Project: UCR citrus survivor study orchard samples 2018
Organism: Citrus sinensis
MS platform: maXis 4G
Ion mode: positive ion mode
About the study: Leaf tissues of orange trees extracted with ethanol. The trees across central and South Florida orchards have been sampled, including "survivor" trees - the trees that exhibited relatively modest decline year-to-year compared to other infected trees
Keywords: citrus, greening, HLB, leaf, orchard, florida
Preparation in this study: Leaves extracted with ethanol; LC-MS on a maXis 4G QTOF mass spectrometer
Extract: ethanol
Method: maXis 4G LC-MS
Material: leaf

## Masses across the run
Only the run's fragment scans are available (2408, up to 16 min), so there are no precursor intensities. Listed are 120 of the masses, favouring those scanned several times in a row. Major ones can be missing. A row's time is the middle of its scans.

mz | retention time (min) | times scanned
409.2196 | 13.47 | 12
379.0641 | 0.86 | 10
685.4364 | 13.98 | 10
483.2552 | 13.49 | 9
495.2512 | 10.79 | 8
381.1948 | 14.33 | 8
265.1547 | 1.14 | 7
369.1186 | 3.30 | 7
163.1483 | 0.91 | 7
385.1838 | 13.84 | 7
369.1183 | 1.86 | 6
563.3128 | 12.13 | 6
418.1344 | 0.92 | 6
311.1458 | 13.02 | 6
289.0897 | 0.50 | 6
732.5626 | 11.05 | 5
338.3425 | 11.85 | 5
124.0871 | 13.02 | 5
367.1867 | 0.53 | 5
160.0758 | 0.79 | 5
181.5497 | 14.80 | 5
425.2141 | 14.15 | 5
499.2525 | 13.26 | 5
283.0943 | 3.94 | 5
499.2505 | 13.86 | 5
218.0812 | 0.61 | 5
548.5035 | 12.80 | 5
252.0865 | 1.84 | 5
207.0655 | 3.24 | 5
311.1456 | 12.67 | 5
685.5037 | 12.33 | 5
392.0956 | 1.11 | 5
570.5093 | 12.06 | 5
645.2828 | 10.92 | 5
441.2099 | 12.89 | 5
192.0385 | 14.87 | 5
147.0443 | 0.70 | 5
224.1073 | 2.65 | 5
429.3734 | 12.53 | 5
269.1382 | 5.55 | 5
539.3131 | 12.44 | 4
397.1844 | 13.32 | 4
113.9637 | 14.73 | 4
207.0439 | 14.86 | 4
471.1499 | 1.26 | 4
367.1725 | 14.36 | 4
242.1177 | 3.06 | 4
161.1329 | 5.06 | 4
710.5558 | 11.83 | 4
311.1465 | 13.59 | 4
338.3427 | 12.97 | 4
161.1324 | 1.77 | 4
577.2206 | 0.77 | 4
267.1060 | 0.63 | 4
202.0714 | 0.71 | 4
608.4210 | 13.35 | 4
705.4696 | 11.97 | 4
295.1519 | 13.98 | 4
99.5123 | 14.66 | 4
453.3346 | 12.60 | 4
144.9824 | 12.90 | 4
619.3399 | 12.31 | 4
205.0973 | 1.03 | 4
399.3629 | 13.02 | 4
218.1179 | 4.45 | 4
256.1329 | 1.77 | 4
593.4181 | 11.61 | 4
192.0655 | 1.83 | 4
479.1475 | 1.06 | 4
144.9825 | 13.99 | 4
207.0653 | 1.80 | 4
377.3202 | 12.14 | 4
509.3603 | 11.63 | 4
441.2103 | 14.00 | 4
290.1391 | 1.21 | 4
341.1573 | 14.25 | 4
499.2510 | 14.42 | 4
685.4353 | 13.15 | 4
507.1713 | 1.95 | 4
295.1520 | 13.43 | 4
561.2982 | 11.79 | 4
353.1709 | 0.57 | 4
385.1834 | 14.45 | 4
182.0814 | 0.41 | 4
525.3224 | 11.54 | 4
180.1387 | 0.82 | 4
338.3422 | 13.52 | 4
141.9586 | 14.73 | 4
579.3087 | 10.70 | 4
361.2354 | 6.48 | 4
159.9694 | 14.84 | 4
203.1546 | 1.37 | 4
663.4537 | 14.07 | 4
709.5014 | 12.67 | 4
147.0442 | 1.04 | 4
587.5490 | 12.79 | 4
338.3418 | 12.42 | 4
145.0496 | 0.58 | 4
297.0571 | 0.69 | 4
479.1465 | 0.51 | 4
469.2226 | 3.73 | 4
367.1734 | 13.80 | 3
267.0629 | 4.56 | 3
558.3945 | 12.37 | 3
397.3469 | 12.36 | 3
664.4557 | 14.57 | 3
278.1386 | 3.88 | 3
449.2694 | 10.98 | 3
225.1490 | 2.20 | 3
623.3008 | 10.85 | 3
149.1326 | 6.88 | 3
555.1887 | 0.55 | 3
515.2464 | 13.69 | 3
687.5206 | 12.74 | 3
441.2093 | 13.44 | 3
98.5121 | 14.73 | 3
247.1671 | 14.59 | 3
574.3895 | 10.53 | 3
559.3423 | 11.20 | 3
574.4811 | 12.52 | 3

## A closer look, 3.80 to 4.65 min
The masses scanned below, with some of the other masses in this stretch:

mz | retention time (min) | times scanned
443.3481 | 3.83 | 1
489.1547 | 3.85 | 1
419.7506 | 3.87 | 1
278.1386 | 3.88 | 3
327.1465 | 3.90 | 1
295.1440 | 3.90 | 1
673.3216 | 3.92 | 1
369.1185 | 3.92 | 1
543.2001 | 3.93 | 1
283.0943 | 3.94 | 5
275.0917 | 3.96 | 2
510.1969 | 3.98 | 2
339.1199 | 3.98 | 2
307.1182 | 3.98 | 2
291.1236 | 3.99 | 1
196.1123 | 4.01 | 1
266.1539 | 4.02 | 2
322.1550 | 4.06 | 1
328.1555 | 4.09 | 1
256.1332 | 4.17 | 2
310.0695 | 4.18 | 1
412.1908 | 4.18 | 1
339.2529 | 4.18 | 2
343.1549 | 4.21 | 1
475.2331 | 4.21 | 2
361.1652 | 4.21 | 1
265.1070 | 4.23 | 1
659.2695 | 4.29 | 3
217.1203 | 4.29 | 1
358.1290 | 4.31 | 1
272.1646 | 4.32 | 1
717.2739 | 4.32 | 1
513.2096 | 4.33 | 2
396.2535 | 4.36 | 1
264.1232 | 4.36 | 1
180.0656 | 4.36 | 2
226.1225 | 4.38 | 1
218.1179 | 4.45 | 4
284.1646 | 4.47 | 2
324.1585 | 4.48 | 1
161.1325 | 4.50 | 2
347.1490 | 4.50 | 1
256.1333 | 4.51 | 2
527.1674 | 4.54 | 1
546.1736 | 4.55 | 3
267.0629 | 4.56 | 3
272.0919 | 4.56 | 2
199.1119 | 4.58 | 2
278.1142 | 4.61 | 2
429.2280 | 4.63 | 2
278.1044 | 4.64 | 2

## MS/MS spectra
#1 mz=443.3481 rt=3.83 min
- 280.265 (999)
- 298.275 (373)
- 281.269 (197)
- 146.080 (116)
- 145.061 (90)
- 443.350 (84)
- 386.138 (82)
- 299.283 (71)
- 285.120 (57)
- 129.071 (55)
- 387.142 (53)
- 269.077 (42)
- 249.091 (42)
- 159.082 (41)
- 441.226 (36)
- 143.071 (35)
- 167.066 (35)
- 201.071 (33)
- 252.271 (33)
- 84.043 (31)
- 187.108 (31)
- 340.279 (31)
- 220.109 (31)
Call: Ion C24H47N2O5+, likely [M+H]+ of C24H46N2O5; structure open. This scan alone may not settle the call. (p = 0.70).
Structure candidates for C24H46N2O5 [M+H]+, most likely first: CCC1CCCC(C)CCC(OC2OC(C)C(O)C(N)C2O)C(CC)CCCNC1=O (0.24); CCC1CCCC(CC)C(=O)NCCCC(C)C(OC2OC(C)C(O)C(N)C2O)CC1 (0.08); something else (0.68)

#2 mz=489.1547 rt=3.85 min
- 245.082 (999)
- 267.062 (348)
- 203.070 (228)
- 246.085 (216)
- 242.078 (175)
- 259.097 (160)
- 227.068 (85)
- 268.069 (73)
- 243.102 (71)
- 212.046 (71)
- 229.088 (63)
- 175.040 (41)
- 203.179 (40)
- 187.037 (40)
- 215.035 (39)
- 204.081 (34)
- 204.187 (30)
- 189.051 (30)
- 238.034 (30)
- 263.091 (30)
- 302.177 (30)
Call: Best ion formula, uncertain: C28H25O8+. (p = 0.68)

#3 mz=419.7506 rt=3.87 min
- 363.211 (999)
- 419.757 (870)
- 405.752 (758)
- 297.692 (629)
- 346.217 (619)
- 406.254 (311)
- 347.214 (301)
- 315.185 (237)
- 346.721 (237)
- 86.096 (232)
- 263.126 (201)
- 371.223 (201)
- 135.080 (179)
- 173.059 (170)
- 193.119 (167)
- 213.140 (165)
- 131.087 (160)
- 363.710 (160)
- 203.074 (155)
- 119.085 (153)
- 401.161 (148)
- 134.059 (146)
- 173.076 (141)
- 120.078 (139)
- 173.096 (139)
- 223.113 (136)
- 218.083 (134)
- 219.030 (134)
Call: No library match. No confident formula. By mass alone: 119.085 C9H11+, 86.096 C5H12N+.

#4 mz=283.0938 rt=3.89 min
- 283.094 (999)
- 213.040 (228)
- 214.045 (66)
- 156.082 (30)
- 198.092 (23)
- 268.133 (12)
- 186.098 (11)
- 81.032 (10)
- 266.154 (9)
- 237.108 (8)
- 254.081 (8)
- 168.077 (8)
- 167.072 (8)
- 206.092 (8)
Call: The ion is C15H16NaO4+. Another ion of the same compound would help confirm this.

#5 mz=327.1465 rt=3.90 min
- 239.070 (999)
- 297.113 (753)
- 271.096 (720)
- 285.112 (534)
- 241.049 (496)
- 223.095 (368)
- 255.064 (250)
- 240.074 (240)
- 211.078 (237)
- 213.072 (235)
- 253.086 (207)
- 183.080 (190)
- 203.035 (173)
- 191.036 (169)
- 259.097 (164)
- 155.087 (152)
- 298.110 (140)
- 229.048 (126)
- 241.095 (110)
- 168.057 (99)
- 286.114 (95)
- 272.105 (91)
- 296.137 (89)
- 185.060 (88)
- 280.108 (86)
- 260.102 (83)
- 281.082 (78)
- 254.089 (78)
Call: Likely metal adduct ion. (p = 0.55)

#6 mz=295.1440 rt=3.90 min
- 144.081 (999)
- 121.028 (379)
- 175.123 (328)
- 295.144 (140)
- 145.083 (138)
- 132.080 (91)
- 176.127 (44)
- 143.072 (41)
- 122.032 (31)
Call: Assigned ions: 175.123 C11H15N2+, 144.081 C10H10N+, 132.080 C9H10N+, 121.028 C7H5O2+. Ion C18H19N2O2+, likely [M+H]+ of C18H18N2O2; structure open. (p = 1.00).
Structure candidates for C18H18N2O2 [M+H]+, most likely first: CN(CCc1c[nH]c2ccccc12)C(=O)c1ccccc1O (in silico) (0.16); something else (0.84)

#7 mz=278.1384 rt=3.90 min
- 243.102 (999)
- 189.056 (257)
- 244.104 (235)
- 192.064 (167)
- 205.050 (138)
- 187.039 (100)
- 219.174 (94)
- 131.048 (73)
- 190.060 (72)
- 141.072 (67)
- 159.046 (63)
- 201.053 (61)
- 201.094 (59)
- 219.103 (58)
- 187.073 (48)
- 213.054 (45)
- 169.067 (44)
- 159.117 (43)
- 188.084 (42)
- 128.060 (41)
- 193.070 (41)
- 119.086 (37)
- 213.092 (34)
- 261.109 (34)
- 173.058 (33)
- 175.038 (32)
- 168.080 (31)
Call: Best ion formula, uncertain: C15H20NO4+. Another ion of the same compound would help confirm this. (p = 0.56)

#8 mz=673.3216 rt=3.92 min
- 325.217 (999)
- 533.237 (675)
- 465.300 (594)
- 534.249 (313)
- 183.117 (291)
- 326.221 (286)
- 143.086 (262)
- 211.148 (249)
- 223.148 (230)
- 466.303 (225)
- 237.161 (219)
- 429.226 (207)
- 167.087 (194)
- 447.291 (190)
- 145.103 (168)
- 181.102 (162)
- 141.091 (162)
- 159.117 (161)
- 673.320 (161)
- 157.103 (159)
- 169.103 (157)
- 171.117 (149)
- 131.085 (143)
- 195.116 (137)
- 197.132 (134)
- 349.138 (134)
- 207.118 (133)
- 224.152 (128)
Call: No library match. No confident formula. By mass alone: 171.117 C13H15+, 159.117 C12H15+, 143.086 C11H11+, 141.091 C8H13O2+, 131.085 C10H11+.

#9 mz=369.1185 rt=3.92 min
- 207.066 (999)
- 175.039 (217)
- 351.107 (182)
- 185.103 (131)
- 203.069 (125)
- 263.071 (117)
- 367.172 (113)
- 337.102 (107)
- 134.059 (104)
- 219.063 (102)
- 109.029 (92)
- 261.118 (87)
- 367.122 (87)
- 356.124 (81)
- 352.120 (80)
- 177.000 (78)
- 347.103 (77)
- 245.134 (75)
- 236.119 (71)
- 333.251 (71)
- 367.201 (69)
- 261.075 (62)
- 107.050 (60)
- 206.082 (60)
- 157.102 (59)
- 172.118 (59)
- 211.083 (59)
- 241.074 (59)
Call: The ion is C17H21O9+. This scan alone may not settle the call.

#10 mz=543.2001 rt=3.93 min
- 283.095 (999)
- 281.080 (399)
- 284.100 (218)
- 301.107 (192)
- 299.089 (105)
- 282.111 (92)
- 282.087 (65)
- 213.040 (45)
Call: The ion is C30H32NaO8+. (p = 0.94)

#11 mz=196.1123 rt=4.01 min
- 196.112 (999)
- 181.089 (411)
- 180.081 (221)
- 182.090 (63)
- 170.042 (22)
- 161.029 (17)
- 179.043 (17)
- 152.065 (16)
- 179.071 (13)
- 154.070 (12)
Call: Ion C14H14N+, likely [M+H]+ of C14H13N; structure open. (p = 0.92)

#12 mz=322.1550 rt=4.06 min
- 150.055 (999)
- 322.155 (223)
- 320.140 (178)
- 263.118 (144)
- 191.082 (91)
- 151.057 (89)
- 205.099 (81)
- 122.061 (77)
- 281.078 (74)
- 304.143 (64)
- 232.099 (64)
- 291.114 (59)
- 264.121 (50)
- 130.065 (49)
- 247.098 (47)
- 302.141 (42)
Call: Ion C19H20N3O2+, likely [M+H]+ of C19H19N3O2; structure open. (p = 0.93)

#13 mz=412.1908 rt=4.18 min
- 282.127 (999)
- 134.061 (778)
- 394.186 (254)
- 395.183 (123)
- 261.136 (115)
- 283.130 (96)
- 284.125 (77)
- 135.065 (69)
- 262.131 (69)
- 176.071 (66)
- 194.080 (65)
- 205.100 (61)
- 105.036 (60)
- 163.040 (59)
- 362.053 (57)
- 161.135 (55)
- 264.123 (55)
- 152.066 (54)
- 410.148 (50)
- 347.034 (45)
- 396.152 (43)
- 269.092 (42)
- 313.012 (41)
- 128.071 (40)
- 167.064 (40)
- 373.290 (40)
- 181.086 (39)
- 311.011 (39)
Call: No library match. Candidate ion formulas, none certain: C19H30N3O5S+ 0.13.

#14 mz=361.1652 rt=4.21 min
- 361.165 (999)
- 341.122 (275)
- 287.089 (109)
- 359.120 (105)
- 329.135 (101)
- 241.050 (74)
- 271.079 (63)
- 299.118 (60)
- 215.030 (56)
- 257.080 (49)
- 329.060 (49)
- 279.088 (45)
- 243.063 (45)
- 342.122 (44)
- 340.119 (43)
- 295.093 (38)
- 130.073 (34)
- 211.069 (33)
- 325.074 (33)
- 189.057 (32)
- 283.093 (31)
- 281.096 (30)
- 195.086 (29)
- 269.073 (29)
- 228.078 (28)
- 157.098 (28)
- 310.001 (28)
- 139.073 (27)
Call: Best ion formula, uncertain: C20H25O6+.

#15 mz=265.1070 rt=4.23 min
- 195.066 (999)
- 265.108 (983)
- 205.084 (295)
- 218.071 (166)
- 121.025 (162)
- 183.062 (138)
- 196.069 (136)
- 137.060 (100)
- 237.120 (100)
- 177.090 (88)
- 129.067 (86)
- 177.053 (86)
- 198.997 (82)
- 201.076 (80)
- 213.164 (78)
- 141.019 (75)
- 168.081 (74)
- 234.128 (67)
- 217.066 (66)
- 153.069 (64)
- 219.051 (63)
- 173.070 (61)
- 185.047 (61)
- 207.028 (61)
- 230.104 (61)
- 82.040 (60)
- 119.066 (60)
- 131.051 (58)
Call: Best ion formula, uncertain: C14H17O5+.

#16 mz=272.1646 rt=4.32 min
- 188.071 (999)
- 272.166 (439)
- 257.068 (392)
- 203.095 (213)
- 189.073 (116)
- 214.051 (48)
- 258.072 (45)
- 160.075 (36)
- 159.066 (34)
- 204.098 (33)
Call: Ion C17H22NO2+, likely [M+H]+ of C17H21NO2; structure open. (p = 0.94).
Structure candidates for C17H21NO2 [M+H]+, most likely first: COc1cccc2c(=O)cc(CCC=C(C)C)n(C)c12 (in silico) (0.18); something else (0.82)

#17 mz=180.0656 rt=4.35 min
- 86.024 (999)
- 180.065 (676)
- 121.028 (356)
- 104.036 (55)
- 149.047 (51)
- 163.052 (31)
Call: Assigned product ions: 121.028 C7H5O2+, 86.024 C3H4NO2+. Ion C9H10NO3+, likely [M+H]+ of C9H9NO3; structure open. (p = 0.98).
Structure candidates for C9H9NO3 [M+H]+, most likely first: phenyl 2-methoxyiminoacetate, CON=CC(=O)Oc1ccccc1 (0.20); 1-(4-hydroxyphenyl)-2-methoxyiminoethanone, CON=CC(=O)c1ccc(O)cc1 (0.09); something else (0.71)

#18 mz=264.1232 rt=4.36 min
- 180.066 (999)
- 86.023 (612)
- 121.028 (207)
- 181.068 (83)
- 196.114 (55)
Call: Ion C14H18NO4+, likely [M+H]+ of C14H17NO4; structure open. (p = 0.90)

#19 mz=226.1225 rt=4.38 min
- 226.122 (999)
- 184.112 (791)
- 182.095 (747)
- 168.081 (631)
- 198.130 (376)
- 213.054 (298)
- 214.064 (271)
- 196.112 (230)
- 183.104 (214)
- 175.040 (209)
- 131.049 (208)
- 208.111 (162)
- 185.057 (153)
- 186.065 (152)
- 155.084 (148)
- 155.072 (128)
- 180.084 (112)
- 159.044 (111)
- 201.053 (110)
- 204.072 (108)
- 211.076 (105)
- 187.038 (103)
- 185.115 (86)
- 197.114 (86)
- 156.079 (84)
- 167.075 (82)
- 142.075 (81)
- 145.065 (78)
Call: The ion is C15H16NO+. (p = 0.99)

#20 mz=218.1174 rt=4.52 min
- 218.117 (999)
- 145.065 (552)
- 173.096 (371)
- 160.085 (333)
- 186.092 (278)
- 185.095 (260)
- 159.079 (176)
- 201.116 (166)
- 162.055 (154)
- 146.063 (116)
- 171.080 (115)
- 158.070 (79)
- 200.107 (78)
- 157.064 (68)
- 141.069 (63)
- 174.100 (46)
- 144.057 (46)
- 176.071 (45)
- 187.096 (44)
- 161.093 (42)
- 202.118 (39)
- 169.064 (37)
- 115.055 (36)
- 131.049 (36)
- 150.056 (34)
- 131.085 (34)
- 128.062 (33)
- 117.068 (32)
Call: Ion C13H16NO2+, likely [M+H]+ of C13H15NO2; structure open. (p = 0.93)

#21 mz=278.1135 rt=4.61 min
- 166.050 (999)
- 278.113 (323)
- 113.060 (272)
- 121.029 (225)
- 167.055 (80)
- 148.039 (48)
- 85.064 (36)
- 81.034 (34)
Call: Assigned product ions: 166.050 C8H8NO3+, 148.039 C8H6NO2+, 121.029 C7H5O2+, 113.060 C6H9O2+. Ion C13H16N3O4+; neutral C13H15N3O4, RDBE 8; structure open.

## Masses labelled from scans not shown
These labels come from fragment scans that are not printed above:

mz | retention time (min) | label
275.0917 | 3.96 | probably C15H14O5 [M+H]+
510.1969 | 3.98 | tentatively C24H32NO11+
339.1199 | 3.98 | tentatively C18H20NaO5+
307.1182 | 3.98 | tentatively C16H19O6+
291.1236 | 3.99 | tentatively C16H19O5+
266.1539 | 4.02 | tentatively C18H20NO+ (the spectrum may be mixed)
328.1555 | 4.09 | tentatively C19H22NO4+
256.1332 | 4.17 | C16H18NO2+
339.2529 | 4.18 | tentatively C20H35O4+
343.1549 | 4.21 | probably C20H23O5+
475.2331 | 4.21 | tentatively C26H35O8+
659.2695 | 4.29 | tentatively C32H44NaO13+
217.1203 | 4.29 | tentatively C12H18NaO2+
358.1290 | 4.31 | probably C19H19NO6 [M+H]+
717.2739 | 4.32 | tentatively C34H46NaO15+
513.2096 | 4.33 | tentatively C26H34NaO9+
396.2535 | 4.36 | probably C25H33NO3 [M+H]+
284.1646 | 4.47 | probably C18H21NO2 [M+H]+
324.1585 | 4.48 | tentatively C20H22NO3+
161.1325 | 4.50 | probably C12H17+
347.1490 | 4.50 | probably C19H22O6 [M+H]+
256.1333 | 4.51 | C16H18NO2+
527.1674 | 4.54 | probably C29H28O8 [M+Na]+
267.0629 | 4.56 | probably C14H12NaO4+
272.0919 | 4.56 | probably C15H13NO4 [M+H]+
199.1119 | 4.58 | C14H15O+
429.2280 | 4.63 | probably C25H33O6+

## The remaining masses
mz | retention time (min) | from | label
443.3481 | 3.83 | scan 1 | probably C24H46N2O5 [M+H]+
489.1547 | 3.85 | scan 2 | tentatively C28H25O8+
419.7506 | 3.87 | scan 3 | not assigned
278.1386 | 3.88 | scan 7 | tentatively C15H20NO4+
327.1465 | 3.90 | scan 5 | probably a metal adduct ion
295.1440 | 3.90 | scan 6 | probably C18H18N2O2 [M+H]+
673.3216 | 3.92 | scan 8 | not assigned
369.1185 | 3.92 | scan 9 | probably C17H21O9+
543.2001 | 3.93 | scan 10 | C30H32NaO8+
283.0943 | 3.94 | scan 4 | probably C15H16NaO4+
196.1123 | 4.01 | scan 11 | probably C14H13N [M+H]+
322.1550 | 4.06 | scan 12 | probably C19H19N3O2 [M+H]+
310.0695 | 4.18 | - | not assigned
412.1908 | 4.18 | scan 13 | not assigned
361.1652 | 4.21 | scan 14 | tentatively C20H25O6+
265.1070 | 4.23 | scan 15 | tentatively C14H17O5+
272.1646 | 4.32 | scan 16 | probably C17H21NO2 [M+H]+
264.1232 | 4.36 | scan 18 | probably C14H17NO4 [M+H]+
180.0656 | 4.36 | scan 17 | probably C9H9NO3 [M+H]+
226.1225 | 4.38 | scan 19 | C15H16NO+
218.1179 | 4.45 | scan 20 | probably C13H15NO2 [M+H]+
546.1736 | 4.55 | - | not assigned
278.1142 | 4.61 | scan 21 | C13H16N3O4+
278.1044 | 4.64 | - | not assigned